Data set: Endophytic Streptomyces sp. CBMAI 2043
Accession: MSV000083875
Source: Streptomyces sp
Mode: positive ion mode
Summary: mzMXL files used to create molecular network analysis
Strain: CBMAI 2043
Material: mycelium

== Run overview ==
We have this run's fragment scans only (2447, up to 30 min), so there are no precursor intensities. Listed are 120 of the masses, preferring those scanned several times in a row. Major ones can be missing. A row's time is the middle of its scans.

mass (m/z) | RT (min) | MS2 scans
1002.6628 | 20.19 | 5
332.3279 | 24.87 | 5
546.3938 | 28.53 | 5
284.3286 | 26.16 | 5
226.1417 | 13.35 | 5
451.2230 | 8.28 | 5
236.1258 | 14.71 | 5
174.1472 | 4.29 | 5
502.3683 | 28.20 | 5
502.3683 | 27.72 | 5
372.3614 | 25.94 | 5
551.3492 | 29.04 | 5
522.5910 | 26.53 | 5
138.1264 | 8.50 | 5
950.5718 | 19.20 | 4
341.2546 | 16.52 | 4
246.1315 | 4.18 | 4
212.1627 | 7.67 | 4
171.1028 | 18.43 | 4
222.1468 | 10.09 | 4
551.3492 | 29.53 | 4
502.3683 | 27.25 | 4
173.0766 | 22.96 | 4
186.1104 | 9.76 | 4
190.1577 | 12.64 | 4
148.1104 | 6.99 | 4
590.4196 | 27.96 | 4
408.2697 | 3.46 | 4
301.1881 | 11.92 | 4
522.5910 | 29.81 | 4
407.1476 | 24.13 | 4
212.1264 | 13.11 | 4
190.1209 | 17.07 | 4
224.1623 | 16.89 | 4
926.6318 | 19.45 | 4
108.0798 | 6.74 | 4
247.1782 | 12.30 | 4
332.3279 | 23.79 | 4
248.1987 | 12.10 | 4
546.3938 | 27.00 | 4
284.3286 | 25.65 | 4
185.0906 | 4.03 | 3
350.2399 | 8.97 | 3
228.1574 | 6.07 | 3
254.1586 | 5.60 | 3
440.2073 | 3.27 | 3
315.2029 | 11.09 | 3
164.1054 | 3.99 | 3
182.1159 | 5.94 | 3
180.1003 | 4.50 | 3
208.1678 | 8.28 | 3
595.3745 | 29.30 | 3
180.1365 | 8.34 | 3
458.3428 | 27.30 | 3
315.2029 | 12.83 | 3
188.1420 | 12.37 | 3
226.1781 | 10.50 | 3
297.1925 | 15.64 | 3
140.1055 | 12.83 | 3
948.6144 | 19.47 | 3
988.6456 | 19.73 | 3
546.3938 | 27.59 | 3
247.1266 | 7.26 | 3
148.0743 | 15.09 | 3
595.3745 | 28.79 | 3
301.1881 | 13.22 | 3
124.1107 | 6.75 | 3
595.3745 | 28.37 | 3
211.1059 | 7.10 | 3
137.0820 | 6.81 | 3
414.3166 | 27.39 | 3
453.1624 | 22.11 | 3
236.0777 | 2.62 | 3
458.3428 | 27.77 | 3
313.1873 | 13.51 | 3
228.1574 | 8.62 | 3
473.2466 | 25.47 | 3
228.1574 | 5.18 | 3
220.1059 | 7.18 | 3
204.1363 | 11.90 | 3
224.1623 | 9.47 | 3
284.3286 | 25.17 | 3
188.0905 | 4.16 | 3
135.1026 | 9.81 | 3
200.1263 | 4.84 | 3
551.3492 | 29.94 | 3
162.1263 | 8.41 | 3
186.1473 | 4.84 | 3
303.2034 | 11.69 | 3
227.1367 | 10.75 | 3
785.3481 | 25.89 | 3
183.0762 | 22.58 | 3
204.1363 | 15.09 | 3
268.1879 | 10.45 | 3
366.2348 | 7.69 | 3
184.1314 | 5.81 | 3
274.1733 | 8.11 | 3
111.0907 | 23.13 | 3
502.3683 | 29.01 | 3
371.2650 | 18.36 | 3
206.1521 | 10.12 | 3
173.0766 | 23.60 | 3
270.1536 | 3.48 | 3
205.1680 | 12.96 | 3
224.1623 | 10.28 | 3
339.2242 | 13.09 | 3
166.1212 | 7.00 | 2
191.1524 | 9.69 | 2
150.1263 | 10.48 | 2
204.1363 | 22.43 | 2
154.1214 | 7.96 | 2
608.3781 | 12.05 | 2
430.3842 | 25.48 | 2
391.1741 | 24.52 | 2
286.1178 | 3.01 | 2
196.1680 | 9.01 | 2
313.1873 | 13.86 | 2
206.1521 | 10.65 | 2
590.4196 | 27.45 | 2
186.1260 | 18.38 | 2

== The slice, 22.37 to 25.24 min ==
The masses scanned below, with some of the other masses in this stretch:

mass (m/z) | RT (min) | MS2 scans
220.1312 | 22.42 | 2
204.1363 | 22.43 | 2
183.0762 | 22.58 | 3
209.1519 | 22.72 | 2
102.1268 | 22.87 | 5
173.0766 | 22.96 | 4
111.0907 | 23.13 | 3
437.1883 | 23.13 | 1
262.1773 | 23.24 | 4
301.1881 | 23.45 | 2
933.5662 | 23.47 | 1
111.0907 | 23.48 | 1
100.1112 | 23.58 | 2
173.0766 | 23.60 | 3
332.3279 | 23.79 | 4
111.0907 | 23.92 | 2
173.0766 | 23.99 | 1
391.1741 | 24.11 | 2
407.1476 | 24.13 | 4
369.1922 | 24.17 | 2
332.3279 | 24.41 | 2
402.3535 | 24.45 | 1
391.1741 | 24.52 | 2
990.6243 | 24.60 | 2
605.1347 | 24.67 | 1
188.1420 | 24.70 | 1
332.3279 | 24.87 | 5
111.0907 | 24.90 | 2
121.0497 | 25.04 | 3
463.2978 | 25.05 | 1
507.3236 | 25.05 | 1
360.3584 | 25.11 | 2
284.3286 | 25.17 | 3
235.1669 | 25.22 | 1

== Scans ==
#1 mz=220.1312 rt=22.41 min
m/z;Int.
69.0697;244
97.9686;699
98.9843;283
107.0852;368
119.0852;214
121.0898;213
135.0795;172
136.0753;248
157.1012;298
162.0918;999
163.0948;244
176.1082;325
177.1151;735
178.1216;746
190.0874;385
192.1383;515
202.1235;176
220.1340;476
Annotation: Assigned ions: 192.1383 C12H18NO+, 190.0874 C11H12NO2+, 162.0918 C10H12NO+. Composition C13H18NO2+; not identified further. Confidence 0.97.

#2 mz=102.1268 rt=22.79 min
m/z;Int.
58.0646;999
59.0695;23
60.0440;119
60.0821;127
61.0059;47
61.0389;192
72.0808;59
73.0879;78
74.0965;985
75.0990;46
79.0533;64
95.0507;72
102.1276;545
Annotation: Peaks explained: 74.0965 C4H12N+, 72.0808 C4H10N+, 58.0646 C3H8N+. C6H16N+; most likely C6H15N as [M+H]+. No structure assigned. Confidence 0.92. Class: Organonitrogen compounds.
Structure candidates for C6H15N [M+H]+, most likely first: Triethylamine, CCN(CC)CC 53% | none of these 47%

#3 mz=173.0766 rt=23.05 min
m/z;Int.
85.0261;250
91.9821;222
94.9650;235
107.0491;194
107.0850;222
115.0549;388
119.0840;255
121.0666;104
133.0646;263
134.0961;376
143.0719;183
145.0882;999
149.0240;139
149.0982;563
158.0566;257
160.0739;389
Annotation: No annotation.

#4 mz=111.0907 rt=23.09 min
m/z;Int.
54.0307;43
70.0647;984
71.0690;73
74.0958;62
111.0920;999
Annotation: Composition C6H11N2+; not identified further. Confidence 1.00.

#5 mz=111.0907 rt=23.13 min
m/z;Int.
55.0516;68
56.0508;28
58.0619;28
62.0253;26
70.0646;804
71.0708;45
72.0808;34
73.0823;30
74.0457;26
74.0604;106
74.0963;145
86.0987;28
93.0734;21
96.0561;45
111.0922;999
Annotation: Tentative composition C6H11N2+. The call may need more than this one scan. Confidence 0.84.

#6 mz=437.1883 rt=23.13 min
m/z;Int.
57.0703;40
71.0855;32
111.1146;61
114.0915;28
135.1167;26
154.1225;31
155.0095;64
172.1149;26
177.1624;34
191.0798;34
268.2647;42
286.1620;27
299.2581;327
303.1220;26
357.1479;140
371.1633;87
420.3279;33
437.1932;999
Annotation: Low-mass fragments fit 135.1167 C10H15+, 114.0915 C6H12NO+, 71.0855 C5H11+, 57.0703 C4H9+.

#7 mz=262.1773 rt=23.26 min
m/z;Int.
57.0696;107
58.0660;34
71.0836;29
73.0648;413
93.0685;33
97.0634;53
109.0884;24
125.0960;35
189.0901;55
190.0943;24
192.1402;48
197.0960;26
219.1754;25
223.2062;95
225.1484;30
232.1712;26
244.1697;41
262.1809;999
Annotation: Assigned product ions: 244.1697 C16H22NO+, 125.0960 C8H13O+, 73.0648 C4H9O+, 57.0696 C4H9+. Composition C16H24NO2+; not identified further. Confidence 0.96.

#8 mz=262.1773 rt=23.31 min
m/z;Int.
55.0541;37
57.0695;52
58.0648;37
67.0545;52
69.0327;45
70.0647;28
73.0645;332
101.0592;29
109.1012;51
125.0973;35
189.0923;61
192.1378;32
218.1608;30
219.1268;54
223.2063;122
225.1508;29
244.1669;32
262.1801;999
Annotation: Composition C16H24NO2+; not identified further. Confidence 0.93.

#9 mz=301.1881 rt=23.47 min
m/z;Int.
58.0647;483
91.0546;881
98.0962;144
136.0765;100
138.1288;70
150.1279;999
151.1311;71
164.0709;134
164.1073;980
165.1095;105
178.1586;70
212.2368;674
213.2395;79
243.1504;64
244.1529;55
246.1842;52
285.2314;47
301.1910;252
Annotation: Fragment formulas: 164.1073 C10H14NO+, 150.1279 C10H16N+, 91.0546 C7H7+, 58.0647 C3H8N+. Best formula C18H24N2O2 as [M+H]+; not identified further.

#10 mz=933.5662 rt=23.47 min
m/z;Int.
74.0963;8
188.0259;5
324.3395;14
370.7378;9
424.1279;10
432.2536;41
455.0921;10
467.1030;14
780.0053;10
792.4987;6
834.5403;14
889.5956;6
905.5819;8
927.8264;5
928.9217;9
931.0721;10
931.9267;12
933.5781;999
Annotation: Precursor loses CO to 905.5819. Low-mass fragments fit 74.0963 C4H12N+.

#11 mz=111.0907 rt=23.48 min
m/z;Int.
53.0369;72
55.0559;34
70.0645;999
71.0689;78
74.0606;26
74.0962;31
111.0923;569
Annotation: Composition C6H11N2+; not identified further. Confidence 1.00.

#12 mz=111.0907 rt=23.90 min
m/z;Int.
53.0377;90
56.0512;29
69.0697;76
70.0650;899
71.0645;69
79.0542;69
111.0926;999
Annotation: Composition C6H11N2+; not identified further. Confidence 1.00.

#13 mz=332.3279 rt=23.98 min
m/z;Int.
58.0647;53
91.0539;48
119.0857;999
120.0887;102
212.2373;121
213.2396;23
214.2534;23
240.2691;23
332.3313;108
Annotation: Composition C23H42N+; not identified further. Confidence 1.00.

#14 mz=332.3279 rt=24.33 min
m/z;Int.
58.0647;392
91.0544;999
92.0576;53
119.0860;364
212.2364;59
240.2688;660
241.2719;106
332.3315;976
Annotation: Composition C23H42N+; not identified further. Confidence 1.00. Class: Benzene and substituted derivatives.

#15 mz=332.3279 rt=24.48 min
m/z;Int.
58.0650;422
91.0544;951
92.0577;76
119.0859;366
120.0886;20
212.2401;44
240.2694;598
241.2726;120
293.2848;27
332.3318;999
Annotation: Assigned ions: 240.2694 C16H34N+, 119.0859 C9H11+, 91.0544 C7H7+, 58.0650 C3H8N+. Benzyl-dimethyl-tetradecylammonium, CCCCCCCCCCCCCC[N+](C)(C)Cc1ccccc1 or a close isomer (C23H42N, [M]+). Confidence 0.95.

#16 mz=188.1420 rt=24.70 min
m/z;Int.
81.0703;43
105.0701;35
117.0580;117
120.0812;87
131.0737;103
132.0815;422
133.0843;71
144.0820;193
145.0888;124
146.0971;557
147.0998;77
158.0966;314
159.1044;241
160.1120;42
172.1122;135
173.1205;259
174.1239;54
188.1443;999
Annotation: C13H18N+; most likely C13H17N as [M+H]+. No structure assigned. Confidence 0.91.

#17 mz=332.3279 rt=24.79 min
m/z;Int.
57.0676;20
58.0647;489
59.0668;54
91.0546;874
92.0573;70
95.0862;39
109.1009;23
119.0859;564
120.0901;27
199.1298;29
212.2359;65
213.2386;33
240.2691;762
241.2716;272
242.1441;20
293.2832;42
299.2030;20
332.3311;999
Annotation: Benzyl-dimethyl-tetradecylammonium, CCCCCCCCCCCCCC[N+](C)(C)Cc1ccccc1 or a close isomer (C23H42N, [M]+). Confidence 0.92.

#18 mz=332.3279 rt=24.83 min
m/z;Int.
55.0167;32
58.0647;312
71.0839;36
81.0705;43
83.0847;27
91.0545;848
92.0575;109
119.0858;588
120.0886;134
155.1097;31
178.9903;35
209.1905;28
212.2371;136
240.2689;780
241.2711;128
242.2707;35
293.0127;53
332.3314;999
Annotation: Composition C23H42N+; not identified further. Confidence 1.00.

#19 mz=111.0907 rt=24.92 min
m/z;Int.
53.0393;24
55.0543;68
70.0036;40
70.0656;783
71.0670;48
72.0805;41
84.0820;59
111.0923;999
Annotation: Composition C6H11N2+; not identified further. Confidence 1.00.

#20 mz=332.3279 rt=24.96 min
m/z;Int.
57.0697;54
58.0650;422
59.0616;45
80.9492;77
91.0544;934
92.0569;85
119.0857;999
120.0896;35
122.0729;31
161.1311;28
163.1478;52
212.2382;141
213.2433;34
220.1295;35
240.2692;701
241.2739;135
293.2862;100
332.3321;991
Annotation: Fragments: 240.2692 C16H34N+, 212.2382 C14H30N+, 119.0857 C9H11+, 91.0544 C7H7+, 58.0650 C3H8N+, 57.0697 C4H9+. Tentative composition C23H42N+. Confidence 0.79.
Structure candidates for C23H42N [M]+, most likely first: dodecyl-[(4-ethylphenyl)methyl]-dimethylazanium, CCCCCCCCCCCC[N+](C)(C)Cc1ccc(CC)cc1 27% | Benzyl-dimethyl-tetradecylammonium, CCCCCCCCCCCCCC[N+](C)(C)Cc1ccccc1 8% | dodecyl-dimethyl-(1-phenylpropan-2-yl)azanium, CCCCCCCCCCCC[N+](C)(C)C(C)Cc1ccccc1 6% | none of these 59%

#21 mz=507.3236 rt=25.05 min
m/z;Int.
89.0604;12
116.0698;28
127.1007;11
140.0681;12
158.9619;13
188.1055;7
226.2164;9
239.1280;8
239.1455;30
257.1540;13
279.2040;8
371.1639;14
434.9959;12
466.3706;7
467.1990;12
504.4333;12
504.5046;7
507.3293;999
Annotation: Low-mass fragments fit 116.0698 C5H10NO2+, 89.0604 C4H9O2+.

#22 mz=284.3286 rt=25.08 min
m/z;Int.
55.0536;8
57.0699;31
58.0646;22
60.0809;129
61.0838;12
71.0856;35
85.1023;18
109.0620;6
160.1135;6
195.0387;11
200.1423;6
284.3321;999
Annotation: Peaks explained: 71.0856 C5H11+, 60.0809 C3H10N+, 58.0646 C3H8N+, 57.0699 C4H9+. C19H42N+; most likely C19H42N as [M]+. No structure assigned. Confidence 0.98. Class: Organonitrogen compounds.
Structure candidates for C19H42N [M]+, most likely first: cetrimonium, CCCCCCCCCCCCCCCC[N+](C)(C)C 17% | none of these 83%

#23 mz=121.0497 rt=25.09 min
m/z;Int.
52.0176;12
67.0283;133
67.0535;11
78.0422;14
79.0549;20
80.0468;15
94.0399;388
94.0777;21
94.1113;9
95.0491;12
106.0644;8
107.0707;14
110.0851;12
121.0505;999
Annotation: Fragment formulas: 94.0399 C4H4N3+, 67.0283 C3H3N2+. Tentatively Purine, c1ncc2nc[nH]c2n1 (C5H4N4, [M+H]+). Confidence 0.68.
Structure candidates for C5H4N4 [M+H]+, most likely first: Purine, c1ncc2nc[nH]c2n1 68% | 2,4,7,8-tetrazabicyclo[4.2.1]nona-1(8),2,4,6(9)-tetraene, C1=NC=Nc2cc1[nH]n2 3% | none of these 29%

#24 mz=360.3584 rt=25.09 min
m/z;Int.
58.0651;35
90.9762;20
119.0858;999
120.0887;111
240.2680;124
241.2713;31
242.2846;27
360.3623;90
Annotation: [M]+ of C25H46N; a weak lead is (4-ethylphenyl)methyl-dimethyl-tetradecylazanium, CCCCCCCCCCCCCC[N+](C)(C)Cc1ccc(CC)cc1 or something close to it. Confidence 0.61. Class: Benzene and substituted derivatives.

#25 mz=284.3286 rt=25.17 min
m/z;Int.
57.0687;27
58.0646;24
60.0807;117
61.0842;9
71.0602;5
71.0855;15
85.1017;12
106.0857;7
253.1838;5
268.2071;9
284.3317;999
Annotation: C19H42N+; most likely C19H42N as [M]+. No structure assigned. Confidence 0.98.
Structure candidates for C19H42N [M]+, most likely first: cetrimonium, CCCCCCCCCCCCCCCC[N+](C)(C)C 17% | none of these 83%

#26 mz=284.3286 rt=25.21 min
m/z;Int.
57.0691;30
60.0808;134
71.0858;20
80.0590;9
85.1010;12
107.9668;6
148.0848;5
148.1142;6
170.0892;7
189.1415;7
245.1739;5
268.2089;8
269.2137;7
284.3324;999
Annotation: Assigned product ions: 60.0808 C3H10N+, 57.0691 C4H9+. C19H42N+; most likely C19H42N as [M]+. No structure assigned. Confidence 0.97.
Structure candidates for C19H42N [M]+, most likely first: cetrimonium, CCCCCCCCCCCCCCCC[N+](C)(C)C 17% | none of these 83%

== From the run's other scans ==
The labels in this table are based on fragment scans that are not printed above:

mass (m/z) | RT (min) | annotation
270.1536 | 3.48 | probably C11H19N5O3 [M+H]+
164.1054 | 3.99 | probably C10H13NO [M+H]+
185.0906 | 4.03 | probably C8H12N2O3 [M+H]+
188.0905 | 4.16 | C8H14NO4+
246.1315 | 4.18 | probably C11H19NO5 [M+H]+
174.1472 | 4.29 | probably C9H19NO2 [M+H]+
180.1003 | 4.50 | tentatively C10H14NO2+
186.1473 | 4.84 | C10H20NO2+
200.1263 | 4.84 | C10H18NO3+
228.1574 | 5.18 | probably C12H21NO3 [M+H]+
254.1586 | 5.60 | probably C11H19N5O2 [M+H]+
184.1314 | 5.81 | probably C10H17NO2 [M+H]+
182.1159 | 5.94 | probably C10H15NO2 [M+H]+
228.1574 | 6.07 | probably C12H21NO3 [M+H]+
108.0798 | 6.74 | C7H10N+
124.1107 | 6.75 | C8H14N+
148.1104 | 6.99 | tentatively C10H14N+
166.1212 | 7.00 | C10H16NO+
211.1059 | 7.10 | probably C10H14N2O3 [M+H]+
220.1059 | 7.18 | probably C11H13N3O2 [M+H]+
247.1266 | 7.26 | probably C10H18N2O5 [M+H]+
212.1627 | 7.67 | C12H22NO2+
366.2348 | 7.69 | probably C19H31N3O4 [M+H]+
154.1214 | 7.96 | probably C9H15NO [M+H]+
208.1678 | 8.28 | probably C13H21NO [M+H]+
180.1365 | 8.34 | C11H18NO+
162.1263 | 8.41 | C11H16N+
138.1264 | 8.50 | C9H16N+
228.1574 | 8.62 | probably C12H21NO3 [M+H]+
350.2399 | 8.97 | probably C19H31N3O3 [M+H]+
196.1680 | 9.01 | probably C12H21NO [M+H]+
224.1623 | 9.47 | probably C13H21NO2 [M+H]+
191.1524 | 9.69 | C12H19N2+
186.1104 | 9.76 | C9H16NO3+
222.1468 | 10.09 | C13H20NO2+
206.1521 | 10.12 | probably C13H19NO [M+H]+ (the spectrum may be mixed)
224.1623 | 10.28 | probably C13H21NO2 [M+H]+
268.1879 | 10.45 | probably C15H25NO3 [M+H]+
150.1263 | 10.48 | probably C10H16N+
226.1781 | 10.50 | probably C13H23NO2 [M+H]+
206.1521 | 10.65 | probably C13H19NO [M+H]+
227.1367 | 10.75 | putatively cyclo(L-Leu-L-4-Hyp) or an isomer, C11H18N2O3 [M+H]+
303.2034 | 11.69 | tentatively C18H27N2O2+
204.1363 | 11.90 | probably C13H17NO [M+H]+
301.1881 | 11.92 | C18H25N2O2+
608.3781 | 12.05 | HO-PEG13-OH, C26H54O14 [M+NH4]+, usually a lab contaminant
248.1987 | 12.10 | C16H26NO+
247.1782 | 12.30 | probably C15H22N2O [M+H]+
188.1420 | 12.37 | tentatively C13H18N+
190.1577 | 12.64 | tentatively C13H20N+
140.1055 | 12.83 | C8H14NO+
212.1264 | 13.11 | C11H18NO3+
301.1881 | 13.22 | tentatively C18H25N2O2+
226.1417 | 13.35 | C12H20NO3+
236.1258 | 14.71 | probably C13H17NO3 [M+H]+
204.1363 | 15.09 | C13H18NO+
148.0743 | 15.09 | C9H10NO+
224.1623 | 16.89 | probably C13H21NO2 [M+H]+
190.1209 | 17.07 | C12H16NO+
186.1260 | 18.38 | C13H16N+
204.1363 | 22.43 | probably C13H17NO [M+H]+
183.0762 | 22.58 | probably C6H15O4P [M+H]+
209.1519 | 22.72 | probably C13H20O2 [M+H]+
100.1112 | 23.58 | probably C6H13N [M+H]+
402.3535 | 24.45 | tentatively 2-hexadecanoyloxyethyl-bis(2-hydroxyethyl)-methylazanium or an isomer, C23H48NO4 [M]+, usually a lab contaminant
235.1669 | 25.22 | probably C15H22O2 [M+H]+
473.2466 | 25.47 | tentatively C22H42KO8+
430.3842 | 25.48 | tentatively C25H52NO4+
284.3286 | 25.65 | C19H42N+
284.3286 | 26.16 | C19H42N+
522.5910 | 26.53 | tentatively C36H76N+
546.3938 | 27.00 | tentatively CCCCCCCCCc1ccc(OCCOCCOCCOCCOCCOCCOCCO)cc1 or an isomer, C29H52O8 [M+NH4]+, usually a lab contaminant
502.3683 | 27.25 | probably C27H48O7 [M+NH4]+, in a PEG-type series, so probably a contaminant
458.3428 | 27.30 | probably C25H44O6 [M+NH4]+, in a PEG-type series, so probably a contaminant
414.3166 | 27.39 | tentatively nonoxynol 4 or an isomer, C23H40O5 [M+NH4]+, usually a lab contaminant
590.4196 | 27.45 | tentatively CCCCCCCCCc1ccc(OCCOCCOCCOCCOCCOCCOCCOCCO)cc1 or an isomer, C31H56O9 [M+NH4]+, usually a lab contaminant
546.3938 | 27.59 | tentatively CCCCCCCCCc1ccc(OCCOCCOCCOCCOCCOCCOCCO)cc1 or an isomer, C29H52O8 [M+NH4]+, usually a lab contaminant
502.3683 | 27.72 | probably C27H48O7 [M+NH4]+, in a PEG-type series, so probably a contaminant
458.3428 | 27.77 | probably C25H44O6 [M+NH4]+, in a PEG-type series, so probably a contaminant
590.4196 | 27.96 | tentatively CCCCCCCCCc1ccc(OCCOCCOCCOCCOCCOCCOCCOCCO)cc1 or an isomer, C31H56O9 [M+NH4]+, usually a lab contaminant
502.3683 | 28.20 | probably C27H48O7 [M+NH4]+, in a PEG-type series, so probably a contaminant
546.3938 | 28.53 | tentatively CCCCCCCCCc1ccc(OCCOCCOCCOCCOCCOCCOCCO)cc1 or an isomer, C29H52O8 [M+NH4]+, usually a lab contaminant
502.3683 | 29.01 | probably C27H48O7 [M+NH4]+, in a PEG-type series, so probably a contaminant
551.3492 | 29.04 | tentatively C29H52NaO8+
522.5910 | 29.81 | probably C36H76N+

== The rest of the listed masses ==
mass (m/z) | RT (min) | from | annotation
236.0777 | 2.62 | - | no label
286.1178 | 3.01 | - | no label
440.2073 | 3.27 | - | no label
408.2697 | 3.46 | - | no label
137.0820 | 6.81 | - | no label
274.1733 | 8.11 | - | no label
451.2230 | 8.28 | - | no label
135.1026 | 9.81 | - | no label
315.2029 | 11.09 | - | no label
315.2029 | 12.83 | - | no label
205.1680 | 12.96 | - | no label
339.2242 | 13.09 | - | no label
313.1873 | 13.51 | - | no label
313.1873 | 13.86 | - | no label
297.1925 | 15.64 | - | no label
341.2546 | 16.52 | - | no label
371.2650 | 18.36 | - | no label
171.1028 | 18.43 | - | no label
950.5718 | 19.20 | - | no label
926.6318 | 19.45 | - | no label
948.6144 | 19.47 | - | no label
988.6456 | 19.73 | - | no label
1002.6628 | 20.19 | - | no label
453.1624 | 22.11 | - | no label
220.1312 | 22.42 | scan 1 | C13H18NO2+
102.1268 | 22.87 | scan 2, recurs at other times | probably C6H15N [M+H]+ (perhaps background, or a peak's tail)
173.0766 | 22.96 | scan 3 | no label
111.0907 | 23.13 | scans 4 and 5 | C6H11N2+
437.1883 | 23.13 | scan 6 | no label
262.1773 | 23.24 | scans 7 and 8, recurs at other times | C16H24NO2+ (perhaps background, or a peak's tail)
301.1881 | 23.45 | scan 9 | probably C18H24N2O2 [M+H]+
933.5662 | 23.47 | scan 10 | no label
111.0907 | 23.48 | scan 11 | C6H11N2+
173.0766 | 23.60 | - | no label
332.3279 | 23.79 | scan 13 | C23H42N+
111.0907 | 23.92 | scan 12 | C6H11N2+
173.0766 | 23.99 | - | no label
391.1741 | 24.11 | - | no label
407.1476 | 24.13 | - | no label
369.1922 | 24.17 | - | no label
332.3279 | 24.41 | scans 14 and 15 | Benzyl-dimethyl-tetradecylammonium or an isomer, C23H42N [M]+, usually a lab contaminant
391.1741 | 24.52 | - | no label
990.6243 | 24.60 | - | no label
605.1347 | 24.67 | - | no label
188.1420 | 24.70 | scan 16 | probably C13H17N [M+H]+
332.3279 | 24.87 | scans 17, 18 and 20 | Benzyl-dimethyl-tetradecylammonium or an isomer, C23H42N [M]+, usually a lab contaminant
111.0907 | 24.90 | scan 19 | C6H11N2+
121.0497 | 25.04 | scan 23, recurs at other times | tentatively Purine, C5H4N4 [M+H]+ (perhaps background, or a peak's tail)
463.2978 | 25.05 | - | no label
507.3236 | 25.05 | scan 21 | no label
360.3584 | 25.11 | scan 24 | tentatively (4-ethylphenyl)methyl-dimethyl-tetradecylazanium or an isomer, C25H46N [M]+, usually a lab contaminant
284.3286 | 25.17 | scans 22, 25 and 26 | probably C19H42N [M]+
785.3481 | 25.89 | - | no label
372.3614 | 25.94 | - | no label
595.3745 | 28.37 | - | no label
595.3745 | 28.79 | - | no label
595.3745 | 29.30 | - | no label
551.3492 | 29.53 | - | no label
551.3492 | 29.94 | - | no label